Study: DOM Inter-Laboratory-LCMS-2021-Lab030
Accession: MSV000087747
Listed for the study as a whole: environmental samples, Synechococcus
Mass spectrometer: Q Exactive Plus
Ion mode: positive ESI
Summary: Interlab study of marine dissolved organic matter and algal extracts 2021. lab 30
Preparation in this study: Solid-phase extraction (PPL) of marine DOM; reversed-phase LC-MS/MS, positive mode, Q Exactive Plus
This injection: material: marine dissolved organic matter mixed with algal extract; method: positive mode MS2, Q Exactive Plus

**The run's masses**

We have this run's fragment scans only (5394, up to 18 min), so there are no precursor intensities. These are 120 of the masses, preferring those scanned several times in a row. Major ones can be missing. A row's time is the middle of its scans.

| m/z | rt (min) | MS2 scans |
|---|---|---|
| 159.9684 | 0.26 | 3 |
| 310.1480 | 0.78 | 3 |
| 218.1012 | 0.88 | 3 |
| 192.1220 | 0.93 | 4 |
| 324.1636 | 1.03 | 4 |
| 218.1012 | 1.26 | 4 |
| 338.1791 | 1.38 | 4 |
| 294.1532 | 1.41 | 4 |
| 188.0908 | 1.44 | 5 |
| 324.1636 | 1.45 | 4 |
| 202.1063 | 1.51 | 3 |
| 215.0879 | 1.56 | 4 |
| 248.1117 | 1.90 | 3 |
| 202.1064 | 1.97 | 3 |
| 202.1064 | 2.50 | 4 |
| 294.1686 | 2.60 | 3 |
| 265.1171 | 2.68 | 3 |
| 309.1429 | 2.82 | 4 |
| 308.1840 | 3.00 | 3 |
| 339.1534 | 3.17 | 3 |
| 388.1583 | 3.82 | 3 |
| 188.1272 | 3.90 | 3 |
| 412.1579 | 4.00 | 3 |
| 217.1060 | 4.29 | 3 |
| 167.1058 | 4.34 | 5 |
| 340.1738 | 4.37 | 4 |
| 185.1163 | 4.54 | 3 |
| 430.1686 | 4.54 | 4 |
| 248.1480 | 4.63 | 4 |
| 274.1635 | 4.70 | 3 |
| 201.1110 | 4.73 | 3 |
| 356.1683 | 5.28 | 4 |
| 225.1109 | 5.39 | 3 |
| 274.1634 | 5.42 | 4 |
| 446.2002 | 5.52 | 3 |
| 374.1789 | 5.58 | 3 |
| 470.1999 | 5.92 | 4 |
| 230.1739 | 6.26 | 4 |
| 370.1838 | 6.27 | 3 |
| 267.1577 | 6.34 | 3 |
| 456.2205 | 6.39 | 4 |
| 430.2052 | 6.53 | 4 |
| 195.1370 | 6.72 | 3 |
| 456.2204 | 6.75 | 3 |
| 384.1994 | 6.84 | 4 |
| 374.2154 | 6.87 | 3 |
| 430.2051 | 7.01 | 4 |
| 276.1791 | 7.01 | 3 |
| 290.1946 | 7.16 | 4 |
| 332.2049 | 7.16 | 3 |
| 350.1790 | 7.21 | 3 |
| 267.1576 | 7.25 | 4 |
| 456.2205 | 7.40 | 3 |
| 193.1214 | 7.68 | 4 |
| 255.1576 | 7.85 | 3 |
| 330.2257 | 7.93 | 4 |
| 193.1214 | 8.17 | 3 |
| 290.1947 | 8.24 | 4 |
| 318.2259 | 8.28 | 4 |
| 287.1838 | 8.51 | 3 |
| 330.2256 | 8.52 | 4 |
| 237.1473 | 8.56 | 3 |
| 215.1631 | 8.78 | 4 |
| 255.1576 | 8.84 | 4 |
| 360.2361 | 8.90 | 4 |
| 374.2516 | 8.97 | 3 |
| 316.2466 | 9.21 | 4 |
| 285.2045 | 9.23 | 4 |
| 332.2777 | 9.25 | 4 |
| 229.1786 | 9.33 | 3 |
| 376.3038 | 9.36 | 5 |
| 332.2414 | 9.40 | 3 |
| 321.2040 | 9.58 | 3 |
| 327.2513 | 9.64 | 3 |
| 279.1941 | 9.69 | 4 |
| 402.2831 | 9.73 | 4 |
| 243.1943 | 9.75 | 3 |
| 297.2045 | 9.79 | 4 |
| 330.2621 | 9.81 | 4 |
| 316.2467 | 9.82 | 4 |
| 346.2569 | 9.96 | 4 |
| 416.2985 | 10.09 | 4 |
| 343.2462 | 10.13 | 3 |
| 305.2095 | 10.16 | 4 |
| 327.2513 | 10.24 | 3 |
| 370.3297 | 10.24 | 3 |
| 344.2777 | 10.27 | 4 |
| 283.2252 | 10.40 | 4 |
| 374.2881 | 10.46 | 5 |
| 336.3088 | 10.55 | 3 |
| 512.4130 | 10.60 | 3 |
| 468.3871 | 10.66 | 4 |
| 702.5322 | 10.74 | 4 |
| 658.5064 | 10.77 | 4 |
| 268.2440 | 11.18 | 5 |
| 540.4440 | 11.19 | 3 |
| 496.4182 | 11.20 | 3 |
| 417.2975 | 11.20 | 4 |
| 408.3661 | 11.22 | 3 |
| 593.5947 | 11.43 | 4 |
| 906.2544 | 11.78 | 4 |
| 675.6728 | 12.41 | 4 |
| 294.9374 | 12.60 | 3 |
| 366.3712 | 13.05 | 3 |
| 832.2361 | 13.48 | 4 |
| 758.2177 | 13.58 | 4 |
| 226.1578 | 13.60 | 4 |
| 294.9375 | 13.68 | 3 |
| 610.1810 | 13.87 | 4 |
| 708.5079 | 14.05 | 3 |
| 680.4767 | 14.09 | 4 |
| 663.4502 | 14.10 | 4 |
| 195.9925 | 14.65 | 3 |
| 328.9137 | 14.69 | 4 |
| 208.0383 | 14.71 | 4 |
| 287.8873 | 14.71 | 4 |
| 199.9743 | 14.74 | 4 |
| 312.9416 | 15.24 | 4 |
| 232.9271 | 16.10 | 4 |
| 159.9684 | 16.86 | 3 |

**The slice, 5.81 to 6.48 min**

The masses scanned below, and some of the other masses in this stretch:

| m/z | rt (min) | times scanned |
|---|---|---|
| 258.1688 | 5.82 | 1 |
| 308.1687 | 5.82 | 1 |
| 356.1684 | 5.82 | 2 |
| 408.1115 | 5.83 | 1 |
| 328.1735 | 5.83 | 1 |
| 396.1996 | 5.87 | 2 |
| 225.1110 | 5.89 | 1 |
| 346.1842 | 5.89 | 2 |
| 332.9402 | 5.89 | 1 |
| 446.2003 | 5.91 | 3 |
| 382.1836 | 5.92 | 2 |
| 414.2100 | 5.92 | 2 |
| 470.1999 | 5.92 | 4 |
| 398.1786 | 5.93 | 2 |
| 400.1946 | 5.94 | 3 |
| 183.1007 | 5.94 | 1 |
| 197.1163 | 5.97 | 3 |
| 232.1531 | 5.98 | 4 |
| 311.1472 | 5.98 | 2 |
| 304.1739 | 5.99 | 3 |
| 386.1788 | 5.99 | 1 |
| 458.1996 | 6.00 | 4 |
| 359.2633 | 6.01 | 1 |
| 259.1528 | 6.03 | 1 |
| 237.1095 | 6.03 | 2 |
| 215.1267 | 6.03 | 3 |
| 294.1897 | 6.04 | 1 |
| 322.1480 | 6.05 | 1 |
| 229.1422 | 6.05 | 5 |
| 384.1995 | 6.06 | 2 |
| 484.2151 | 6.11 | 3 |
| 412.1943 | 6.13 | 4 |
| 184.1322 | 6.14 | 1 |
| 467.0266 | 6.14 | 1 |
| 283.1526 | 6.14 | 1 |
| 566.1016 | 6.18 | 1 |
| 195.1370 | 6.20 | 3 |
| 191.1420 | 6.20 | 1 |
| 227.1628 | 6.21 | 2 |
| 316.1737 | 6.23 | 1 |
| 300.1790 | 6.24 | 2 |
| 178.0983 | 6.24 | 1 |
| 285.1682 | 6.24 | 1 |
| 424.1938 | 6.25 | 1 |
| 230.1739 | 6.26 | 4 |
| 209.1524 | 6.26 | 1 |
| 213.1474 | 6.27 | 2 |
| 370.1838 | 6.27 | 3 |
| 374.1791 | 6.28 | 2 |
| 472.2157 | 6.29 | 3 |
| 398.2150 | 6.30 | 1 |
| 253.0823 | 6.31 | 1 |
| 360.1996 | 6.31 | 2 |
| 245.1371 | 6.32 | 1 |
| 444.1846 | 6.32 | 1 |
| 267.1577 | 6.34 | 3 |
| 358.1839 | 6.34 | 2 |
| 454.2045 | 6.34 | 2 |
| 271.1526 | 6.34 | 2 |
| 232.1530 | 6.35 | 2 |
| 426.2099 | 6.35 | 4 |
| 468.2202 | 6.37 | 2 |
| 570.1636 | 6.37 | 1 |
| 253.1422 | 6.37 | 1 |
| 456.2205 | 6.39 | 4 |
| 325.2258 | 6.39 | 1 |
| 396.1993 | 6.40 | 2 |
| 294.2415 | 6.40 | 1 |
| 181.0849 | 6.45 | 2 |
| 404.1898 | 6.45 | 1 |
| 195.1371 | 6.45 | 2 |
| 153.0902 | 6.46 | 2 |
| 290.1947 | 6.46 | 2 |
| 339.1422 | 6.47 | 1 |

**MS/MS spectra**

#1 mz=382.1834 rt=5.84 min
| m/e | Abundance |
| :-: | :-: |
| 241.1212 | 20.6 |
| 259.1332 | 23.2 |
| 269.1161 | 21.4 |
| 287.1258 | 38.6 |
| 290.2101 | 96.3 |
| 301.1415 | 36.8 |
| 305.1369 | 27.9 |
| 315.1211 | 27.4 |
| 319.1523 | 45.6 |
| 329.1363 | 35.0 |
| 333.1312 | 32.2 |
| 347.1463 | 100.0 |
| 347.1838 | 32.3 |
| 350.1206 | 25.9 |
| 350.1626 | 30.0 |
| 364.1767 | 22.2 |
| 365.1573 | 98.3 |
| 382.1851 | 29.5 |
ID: Ion formula C19H28NO7+; adduct and structure open.

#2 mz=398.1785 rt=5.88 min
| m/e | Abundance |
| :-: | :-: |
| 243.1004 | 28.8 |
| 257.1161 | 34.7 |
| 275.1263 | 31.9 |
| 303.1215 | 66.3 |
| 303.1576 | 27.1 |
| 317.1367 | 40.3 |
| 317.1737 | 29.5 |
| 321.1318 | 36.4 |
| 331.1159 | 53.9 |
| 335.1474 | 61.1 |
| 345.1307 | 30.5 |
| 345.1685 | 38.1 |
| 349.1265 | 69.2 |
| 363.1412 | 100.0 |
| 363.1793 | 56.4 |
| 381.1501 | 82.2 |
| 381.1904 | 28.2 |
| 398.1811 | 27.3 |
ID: Ion C19H28NO8+, likely [M+NH4]+ of C19H24O8; structure open.

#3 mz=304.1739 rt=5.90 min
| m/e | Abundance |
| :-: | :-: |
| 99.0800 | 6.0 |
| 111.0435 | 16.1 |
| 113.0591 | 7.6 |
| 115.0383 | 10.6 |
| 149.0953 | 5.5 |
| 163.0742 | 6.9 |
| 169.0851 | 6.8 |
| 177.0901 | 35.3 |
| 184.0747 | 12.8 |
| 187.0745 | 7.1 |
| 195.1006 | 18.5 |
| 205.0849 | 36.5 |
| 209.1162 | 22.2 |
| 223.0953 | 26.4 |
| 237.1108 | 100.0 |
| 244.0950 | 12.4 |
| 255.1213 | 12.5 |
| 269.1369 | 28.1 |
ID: Ion C14H26NO6+, likely [M+NH4]+ of C14H22O6; structure open.

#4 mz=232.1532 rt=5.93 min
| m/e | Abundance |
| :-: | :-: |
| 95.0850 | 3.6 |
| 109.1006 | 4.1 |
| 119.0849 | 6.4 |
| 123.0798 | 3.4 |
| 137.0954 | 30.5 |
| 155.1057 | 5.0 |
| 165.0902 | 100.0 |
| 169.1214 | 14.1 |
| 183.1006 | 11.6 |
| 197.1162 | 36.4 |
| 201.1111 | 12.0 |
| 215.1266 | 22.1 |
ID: Ion formula C11H22NO4+; adduct and structure open.

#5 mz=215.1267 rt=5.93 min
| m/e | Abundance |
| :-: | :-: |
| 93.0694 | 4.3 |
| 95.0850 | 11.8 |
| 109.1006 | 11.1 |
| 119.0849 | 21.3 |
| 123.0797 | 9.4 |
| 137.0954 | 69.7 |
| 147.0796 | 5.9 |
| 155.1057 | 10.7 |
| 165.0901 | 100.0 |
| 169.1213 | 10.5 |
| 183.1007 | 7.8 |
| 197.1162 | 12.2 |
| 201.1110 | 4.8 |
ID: Ion formula C11H19O4+; adduct and structure open.

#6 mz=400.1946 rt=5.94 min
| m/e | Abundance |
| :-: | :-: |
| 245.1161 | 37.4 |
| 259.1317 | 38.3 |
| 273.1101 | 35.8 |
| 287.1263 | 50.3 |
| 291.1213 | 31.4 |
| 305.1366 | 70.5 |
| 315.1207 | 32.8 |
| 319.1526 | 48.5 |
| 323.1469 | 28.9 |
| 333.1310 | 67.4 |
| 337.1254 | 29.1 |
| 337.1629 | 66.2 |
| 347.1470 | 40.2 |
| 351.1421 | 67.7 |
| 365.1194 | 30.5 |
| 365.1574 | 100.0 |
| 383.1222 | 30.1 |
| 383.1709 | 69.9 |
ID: Ion C19H30NO8+, likely [M+NH4]+ of C19H26O8; structure open.

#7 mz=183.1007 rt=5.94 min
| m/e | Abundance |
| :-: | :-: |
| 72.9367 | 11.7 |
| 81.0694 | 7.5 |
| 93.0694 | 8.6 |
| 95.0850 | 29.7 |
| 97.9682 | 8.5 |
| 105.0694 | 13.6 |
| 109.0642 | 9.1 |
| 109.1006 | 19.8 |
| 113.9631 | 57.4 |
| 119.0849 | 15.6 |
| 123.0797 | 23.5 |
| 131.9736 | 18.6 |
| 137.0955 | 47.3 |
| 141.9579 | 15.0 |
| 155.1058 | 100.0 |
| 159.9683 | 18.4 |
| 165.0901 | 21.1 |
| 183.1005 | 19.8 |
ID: Ion formula C10H15O3+; adduct and structure open.

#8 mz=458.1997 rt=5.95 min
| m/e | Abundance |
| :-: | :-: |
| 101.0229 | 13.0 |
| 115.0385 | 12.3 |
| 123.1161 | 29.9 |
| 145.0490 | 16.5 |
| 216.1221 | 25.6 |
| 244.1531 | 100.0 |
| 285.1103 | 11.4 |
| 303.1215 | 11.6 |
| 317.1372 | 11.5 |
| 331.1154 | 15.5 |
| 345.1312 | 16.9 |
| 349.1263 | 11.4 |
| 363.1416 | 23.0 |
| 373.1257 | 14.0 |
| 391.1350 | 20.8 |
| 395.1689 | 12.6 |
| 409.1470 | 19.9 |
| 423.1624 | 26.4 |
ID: Ion formula probably C21H32NO10+.

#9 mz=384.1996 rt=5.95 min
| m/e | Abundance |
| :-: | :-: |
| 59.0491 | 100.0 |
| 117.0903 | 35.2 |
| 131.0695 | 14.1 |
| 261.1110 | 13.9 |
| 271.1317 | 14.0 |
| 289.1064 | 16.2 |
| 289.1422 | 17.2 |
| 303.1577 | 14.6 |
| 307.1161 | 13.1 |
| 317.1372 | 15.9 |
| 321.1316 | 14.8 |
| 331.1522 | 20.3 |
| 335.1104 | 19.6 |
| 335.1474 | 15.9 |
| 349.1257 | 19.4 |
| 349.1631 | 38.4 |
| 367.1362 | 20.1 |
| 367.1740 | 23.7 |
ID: Ion C19H30NO7+, likely [M+NH4]+ of C19H26O7; structure open.

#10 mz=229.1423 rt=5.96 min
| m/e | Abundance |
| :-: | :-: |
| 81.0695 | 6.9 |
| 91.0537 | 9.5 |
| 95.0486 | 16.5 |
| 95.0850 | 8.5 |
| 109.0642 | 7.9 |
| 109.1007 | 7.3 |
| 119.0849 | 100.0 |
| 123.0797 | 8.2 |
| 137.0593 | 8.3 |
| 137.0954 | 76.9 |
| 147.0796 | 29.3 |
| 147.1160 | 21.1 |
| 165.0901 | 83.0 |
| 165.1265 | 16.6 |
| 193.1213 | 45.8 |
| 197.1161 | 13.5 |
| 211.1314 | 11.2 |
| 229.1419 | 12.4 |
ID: Ion C12H21O4+, likely [M+H]+ of C12H20O4; structure open.

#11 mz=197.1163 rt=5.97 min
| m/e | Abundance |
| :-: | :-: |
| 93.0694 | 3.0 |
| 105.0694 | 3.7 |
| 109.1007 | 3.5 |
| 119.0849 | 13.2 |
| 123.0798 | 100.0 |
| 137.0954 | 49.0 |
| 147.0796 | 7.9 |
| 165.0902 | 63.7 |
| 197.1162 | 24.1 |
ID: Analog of Methyl jasmonate (CCC=CCC1C(=O)CCC1CC(=O)OC); mass difference -28.0313, -C2H4. 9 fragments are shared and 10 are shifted. So [M+H]+ of C11H16O3. The scaffold is a hypothesis.

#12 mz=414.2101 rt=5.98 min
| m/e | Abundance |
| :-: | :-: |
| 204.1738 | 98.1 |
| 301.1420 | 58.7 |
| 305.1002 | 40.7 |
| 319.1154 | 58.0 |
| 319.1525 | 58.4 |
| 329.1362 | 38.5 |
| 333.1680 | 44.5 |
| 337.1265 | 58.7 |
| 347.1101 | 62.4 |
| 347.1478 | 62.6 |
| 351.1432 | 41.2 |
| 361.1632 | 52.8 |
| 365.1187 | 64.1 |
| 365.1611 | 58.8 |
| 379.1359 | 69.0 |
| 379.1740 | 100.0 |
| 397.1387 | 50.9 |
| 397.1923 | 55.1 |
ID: Ion formula C20H32NO8+; adduct and structure open.

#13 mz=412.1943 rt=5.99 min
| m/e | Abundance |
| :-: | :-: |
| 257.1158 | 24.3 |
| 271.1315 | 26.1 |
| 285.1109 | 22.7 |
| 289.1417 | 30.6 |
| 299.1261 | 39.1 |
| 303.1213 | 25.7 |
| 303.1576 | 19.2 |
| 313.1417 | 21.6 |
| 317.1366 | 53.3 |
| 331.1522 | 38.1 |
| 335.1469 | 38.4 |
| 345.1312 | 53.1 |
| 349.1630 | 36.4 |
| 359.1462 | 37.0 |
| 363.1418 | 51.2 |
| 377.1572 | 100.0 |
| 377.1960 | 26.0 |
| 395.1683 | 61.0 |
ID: Ion C20H30NO8+, likely [M+NH4]+ of C20H26O8; structure open.

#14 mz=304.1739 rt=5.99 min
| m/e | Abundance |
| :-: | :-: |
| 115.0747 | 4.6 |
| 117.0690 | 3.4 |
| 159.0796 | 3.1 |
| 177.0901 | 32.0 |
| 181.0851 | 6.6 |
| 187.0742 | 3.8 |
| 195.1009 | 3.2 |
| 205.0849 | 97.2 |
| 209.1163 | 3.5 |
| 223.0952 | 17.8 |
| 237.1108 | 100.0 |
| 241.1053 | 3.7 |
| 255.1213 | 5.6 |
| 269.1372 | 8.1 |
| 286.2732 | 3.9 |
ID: Ion C14H26NO6+, likely [M+NH4]+ of C14H22O6; structure open.

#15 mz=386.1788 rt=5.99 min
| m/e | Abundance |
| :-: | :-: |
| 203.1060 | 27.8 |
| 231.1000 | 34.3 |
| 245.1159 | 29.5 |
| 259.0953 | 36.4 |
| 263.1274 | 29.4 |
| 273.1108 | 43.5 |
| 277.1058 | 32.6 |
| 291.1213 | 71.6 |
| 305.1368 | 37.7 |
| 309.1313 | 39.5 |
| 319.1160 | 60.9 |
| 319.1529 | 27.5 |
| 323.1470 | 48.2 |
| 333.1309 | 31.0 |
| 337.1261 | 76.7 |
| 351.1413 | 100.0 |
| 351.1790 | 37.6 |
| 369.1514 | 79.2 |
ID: Ion C18H28NO8+, likely [M+NH4]+ of C18H24O8; structure open.

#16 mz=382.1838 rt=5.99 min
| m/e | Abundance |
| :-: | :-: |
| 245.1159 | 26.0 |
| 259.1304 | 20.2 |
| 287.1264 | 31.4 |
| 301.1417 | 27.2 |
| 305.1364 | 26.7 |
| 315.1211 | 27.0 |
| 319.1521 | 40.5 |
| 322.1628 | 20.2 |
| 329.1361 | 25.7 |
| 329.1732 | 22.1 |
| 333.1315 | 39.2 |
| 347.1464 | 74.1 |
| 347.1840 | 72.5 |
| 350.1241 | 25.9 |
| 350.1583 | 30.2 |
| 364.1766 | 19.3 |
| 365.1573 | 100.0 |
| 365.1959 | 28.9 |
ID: Ion formula C19H28NO7+; adduct and structure open.

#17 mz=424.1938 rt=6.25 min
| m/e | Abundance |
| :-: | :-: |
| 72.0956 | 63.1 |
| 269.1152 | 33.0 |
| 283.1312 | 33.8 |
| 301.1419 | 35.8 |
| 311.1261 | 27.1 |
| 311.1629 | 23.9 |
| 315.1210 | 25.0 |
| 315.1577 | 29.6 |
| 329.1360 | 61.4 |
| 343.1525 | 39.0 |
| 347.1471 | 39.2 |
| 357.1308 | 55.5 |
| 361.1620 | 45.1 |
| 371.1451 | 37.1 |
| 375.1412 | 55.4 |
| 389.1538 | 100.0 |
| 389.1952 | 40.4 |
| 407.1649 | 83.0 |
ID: Ion C21H30NO8+, likely [M+NH4]+ of C21H26O8; structure open.

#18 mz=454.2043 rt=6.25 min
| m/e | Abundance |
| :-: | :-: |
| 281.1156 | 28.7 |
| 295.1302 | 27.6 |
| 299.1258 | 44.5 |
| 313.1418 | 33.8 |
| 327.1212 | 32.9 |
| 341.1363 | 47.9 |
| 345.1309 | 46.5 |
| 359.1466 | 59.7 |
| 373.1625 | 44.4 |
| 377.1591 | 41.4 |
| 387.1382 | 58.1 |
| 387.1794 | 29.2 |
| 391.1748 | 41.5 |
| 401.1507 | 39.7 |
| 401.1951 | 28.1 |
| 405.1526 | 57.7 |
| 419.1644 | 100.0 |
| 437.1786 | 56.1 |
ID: Losses from the precursor: NH3 to 437.1786. Ion C22H32NO9+, likely [M+NH4]+ of C22H28O9; structure open.

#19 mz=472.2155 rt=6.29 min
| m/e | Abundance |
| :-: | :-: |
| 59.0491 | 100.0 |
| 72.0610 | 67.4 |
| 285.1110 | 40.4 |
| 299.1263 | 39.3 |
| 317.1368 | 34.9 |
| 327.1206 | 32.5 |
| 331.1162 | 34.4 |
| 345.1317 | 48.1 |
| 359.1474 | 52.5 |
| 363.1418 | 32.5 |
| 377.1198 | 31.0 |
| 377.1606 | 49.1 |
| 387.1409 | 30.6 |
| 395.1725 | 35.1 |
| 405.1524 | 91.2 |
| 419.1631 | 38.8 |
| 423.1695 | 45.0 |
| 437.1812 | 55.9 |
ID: Ion C22H34NO10+, likely [M+NH4]+ of C22H30O10; structure open.

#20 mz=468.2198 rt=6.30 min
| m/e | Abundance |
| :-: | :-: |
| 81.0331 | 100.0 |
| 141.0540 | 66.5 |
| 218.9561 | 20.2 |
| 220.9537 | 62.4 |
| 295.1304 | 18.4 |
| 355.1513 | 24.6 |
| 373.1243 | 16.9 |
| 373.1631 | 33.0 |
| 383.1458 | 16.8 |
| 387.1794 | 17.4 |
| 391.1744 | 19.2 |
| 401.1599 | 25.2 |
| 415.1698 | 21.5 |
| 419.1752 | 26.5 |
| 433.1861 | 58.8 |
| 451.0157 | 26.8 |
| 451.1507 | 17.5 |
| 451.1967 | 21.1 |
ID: Ion C23H34NO9+, likely [M+NH4]+ of C23H30O9; structure open.

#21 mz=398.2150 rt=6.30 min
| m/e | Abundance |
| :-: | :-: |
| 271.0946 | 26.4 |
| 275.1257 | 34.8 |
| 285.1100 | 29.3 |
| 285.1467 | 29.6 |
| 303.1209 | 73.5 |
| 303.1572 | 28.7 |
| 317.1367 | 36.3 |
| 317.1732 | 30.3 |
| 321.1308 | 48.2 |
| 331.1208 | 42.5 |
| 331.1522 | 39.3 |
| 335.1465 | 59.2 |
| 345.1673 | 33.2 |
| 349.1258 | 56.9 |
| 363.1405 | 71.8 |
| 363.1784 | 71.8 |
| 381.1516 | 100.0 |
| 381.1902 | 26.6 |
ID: Losses from the precursor: H2O + NH3 to 363.1784. Ion C20H32NO7+, likely [M+NH4]+ of C20H28O7; structure open.

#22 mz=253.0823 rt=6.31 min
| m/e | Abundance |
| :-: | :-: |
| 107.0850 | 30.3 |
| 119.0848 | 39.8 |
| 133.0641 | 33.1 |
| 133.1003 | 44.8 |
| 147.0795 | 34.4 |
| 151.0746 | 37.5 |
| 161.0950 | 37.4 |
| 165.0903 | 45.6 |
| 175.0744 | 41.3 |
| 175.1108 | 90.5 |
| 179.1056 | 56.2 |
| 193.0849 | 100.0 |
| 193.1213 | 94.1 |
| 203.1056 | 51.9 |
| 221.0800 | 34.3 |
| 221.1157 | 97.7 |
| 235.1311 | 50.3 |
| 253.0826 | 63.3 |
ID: Ion C11H18KO4+, likely [M+K]+ of C11H18O4; structure open. Another ion of the same compound would help confirm this.

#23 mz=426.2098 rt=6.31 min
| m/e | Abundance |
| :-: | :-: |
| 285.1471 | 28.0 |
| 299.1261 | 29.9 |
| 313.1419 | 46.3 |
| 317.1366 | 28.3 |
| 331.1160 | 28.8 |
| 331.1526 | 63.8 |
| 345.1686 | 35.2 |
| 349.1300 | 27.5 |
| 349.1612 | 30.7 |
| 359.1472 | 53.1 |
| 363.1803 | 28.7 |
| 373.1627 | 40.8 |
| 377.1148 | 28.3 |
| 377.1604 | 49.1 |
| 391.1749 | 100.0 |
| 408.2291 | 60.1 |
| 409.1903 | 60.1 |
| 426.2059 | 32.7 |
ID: Ion C21H32NO8+, likely [M+NH4]+ of C21H28O8; structure open.

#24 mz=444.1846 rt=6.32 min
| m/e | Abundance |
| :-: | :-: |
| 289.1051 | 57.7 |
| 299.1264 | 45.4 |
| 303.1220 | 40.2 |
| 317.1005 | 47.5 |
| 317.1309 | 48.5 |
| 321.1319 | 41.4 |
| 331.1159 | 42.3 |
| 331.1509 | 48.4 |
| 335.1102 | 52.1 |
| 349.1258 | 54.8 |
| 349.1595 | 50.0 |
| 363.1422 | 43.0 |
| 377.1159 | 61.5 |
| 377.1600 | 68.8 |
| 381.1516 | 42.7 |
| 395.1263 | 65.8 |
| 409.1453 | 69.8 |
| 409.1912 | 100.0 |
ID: Ion formula C20H30NO10+; adduct and structure open.

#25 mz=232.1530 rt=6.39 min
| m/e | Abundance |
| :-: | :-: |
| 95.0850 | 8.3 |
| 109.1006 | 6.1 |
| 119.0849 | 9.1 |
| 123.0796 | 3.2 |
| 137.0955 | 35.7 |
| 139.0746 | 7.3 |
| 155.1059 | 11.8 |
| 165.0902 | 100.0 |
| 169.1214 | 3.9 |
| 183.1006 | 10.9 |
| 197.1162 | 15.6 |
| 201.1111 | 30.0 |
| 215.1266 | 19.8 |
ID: Ion formula C11H22NO4+; adduct and structure open.

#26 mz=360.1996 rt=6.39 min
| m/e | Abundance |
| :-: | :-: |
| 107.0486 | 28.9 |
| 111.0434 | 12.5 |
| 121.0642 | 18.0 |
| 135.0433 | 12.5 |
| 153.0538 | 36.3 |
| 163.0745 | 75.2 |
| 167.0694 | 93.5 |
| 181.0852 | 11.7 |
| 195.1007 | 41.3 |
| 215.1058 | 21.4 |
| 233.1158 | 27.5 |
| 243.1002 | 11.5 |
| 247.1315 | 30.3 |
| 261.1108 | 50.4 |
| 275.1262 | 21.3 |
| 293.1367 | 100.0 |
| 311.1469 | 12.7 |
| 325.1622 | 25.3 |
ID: Ion C17H30NO7+, likely [M+NH4]+ of C17H26O7; structure open.

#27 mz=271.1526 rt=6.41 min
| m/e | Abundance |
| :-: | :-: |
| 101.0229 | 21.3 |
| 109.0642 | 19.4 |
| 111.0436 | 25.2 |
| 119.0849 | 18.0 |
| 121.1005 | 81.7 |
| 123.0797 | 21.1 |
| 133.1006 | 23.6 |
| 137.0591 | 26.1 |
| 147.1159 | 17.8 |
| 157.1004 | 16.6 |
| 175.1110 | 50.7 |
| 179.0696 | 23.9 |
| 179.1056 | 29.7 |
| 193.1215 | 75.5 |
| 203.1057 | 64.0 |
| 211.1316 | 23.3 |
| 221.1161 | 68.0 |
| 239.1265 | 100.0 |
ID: Ion formula C14H23O5+; adduct and structure open.

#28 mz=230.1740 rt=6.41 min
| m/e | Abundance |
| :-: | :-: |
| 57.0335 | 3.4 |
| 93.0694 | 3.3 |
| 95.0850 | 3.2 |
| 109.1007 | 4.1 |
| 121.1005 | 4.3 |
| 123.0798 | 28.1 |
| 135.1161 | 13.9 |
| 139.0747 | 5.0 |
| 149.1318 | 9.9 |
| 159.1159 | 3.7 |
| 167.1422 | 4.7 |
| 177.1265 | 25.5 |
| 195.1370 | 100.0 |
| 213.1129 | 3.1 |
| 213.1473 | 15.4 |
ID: Ion C12H24NO3+, likely [M+NH4]+ of C12H20O3; structure open.

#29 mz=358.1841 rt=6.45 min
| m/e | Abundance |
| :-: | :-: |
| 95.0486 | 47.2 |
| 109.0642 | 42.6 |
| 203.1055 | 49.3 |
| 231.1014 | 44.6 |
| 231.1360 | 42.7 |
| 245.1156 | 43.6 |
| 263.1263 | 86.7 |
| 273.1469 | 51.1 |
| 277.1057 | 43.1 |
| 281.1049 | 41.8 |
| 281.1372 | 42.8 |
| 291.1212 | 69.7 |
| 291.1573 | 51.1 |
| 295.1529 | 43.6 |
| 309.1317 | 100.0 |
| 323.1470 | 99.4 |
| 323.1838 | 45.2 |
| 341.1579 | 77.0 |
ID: Ion C17H28NO7+, likely [M+NH4]+ of C17H24O7; structure open.

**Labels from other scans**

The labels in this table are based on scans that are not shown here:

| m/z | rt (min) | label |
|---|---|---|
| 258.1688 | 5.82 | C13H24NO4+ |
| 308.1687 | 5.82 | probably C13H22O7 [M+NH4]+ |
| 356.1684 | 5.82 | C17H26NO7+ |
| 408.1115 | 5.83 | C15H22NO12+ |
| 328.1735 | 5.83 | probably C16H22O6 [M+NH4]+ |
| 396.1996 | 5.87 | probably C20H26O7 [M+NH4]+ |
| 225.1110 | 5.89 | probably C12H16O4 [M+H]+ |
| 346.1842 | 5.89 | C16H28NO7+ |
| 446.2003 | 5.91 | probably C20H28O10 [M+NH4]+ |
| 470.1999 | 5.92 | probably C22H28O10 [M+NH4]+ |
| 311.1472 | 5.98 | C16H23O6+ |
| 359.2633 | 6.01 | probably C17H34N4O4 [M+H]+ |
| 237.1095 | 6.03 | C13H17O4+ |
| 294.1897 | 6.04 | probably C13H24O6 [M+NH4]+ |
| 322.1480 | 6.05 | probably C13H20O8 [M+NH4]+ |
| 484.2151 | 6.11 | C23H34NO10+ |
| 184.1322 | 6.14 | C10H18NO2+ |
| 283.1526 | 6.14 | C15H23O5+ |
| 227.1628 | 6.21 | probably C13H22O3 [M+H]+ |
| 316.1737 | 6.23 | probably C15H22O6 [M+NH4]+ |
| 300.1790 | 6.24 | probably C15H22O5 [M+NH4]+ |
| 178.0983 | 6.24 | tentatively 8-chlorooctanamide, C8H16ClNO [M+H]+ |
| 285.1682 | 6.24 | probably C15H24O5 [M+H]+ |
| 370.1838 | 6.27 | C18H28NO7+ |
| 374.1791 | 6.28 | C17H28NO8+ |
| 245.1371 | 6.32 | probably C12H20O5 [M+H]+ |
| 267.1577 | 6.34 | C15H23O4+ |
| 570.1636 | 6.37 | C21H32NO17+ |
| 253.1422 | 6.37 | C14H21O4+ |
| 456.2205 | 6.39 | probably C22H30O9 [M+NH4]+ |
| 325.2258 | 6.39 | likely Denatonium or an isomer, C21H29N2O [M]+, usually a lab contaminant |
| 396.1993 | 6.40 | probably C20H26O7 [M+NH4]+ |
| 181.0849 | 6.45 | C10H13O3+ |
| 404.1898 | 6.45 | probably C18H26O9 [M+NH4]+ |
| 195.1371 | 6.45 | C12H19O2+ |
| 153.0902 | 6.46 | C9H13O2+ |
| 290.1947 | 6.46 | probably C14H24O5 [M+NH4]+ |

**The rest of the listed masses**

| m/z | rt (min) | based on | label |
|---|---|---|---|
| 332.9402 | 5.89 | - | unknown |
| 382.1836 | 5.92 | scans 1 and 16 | C19H28NO7+ |
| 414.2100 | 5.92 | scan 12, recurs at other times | C20H32NO8+ (perhaps background, or a peak's tail) |
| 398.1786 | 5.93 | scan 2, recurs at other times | probably C19H24O8 [M+NH4]+ (perhaps background, or a peak's tail) |
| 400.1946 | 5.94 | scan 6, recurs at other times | probably C19H26O8 [M+NH4]+ (perhaps background, or a peak's tail) |
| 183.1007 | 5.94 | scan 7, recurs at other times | C10H15O3+ (perhaps background, or a peak's tail) |
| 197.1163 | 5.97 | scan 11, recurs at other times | probably C11H16O3 [M+H]+ (perhaps background, or a peak's tail) |
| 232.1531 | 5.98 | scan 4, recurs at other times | C11H22NO4+ (perhaps background, or a peak's tail) |
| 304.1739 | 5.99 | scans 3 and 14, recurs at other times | probably C14H22O6 [M+NH4]+ (perhaps background, or a peak's tail) |
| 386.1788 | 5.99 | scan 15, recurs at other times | probably C18H24O8 [M+NH4]+ (perhaps background, or a peak's tail) |
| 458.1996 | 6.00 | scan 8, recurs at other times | tentatively C21H32NO10+ (perhaps background, or a peak's tail) |
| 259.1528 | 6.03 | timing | probably [M+H-H2O]+ of the molecule that gives 294.1897 (C13H24O6) |
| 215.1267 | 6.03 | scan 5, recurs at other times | C11H19O4+ (perhaps background, or a peak's tail) |
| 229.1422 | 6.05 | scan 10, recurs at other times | probably C12H20O4 [M+H]+ (perhaps background, or a peak's tail) |
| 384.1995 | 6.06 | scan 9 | probably C19H26O7 [M+NH4]+ |
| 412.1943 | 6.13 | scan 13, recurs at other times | probably C20H26O8 [M+NH4]+ (perhaps background, or a peak's tail) |
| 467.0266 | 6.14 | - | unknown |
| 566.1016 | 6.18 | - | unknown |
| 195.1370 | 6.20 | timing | probably [M+H-H2O]+ of the molecule that gives 230.1739 (C12H20O3) |
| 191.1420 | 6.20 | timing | probably [M+H-2H2O]+ of the molecule that gives 227.1628 (C13H22O3) |
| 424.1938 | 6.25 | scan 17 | probably C21H26O8 [M+NH4]+ |
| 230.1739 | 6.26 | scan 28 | probably C12H20O3 [M+NH4]+ |
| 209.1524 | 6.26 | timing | probably [M+H-H2O]+ of the molecule that gives 227.1628 (C13H22O3) |
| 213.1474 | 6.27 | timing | probably [M+H]+ of the molecule that gives 230.1739 (C12H20O3) |
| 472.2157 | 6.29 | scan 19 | probably C22H30O10 [M+NH4]+ |
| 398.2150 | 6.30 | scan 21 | probably C20H28O7 [M+NH4]+ |
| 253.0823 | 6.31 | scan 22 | probably C11H18O4 [M+K]+ |
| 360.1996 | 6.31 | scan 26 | probably C17H26O7 [M+NH4]+ |
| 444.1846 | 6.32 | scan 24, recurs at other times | C20H30NO10+ (perhaps background, or a peak's tail) |
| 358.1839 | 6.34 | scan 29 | probably C17H24O7 [M+NH4]+ |
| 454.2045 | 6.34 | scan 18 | probably C22H28O9 [M+NH4]+ |
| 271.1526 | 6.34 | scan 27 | C14H23O5+ |
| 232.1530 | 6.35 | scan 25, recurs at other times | C11H22NO4+ (perhaps background, or a peak's tail) |
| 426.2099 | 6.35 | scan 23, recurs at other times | probably C21H28O8 [M+NH4]+ (perhaps background, or a peak's tail) |
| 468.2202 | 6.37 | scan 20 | probably C23H30O9 [M+NH4]+ |
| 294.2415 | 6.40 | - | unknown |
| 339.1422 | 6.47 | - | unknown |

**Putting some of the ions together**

- At 6.04 min, 2 masses probably come from one molecule, C13H24O6: 294.1897 [M+NH4]+ and 259.1528 [M+H-H2O]+.
- At 6.21 min, 3 masses probably come from one molecule, C13H22O3: 227.1628 [M+H]+, 209.1524 [M+H-H2O]+ and 191.1420 [M+H-2H2O]+.
- At 6.26 min, 3 masses probably come from one molecule, C12H20O3: 230.1739 [M+NH4]+, 213.1474 [M+H]+ and 195.1370 [M+H-H2O]+.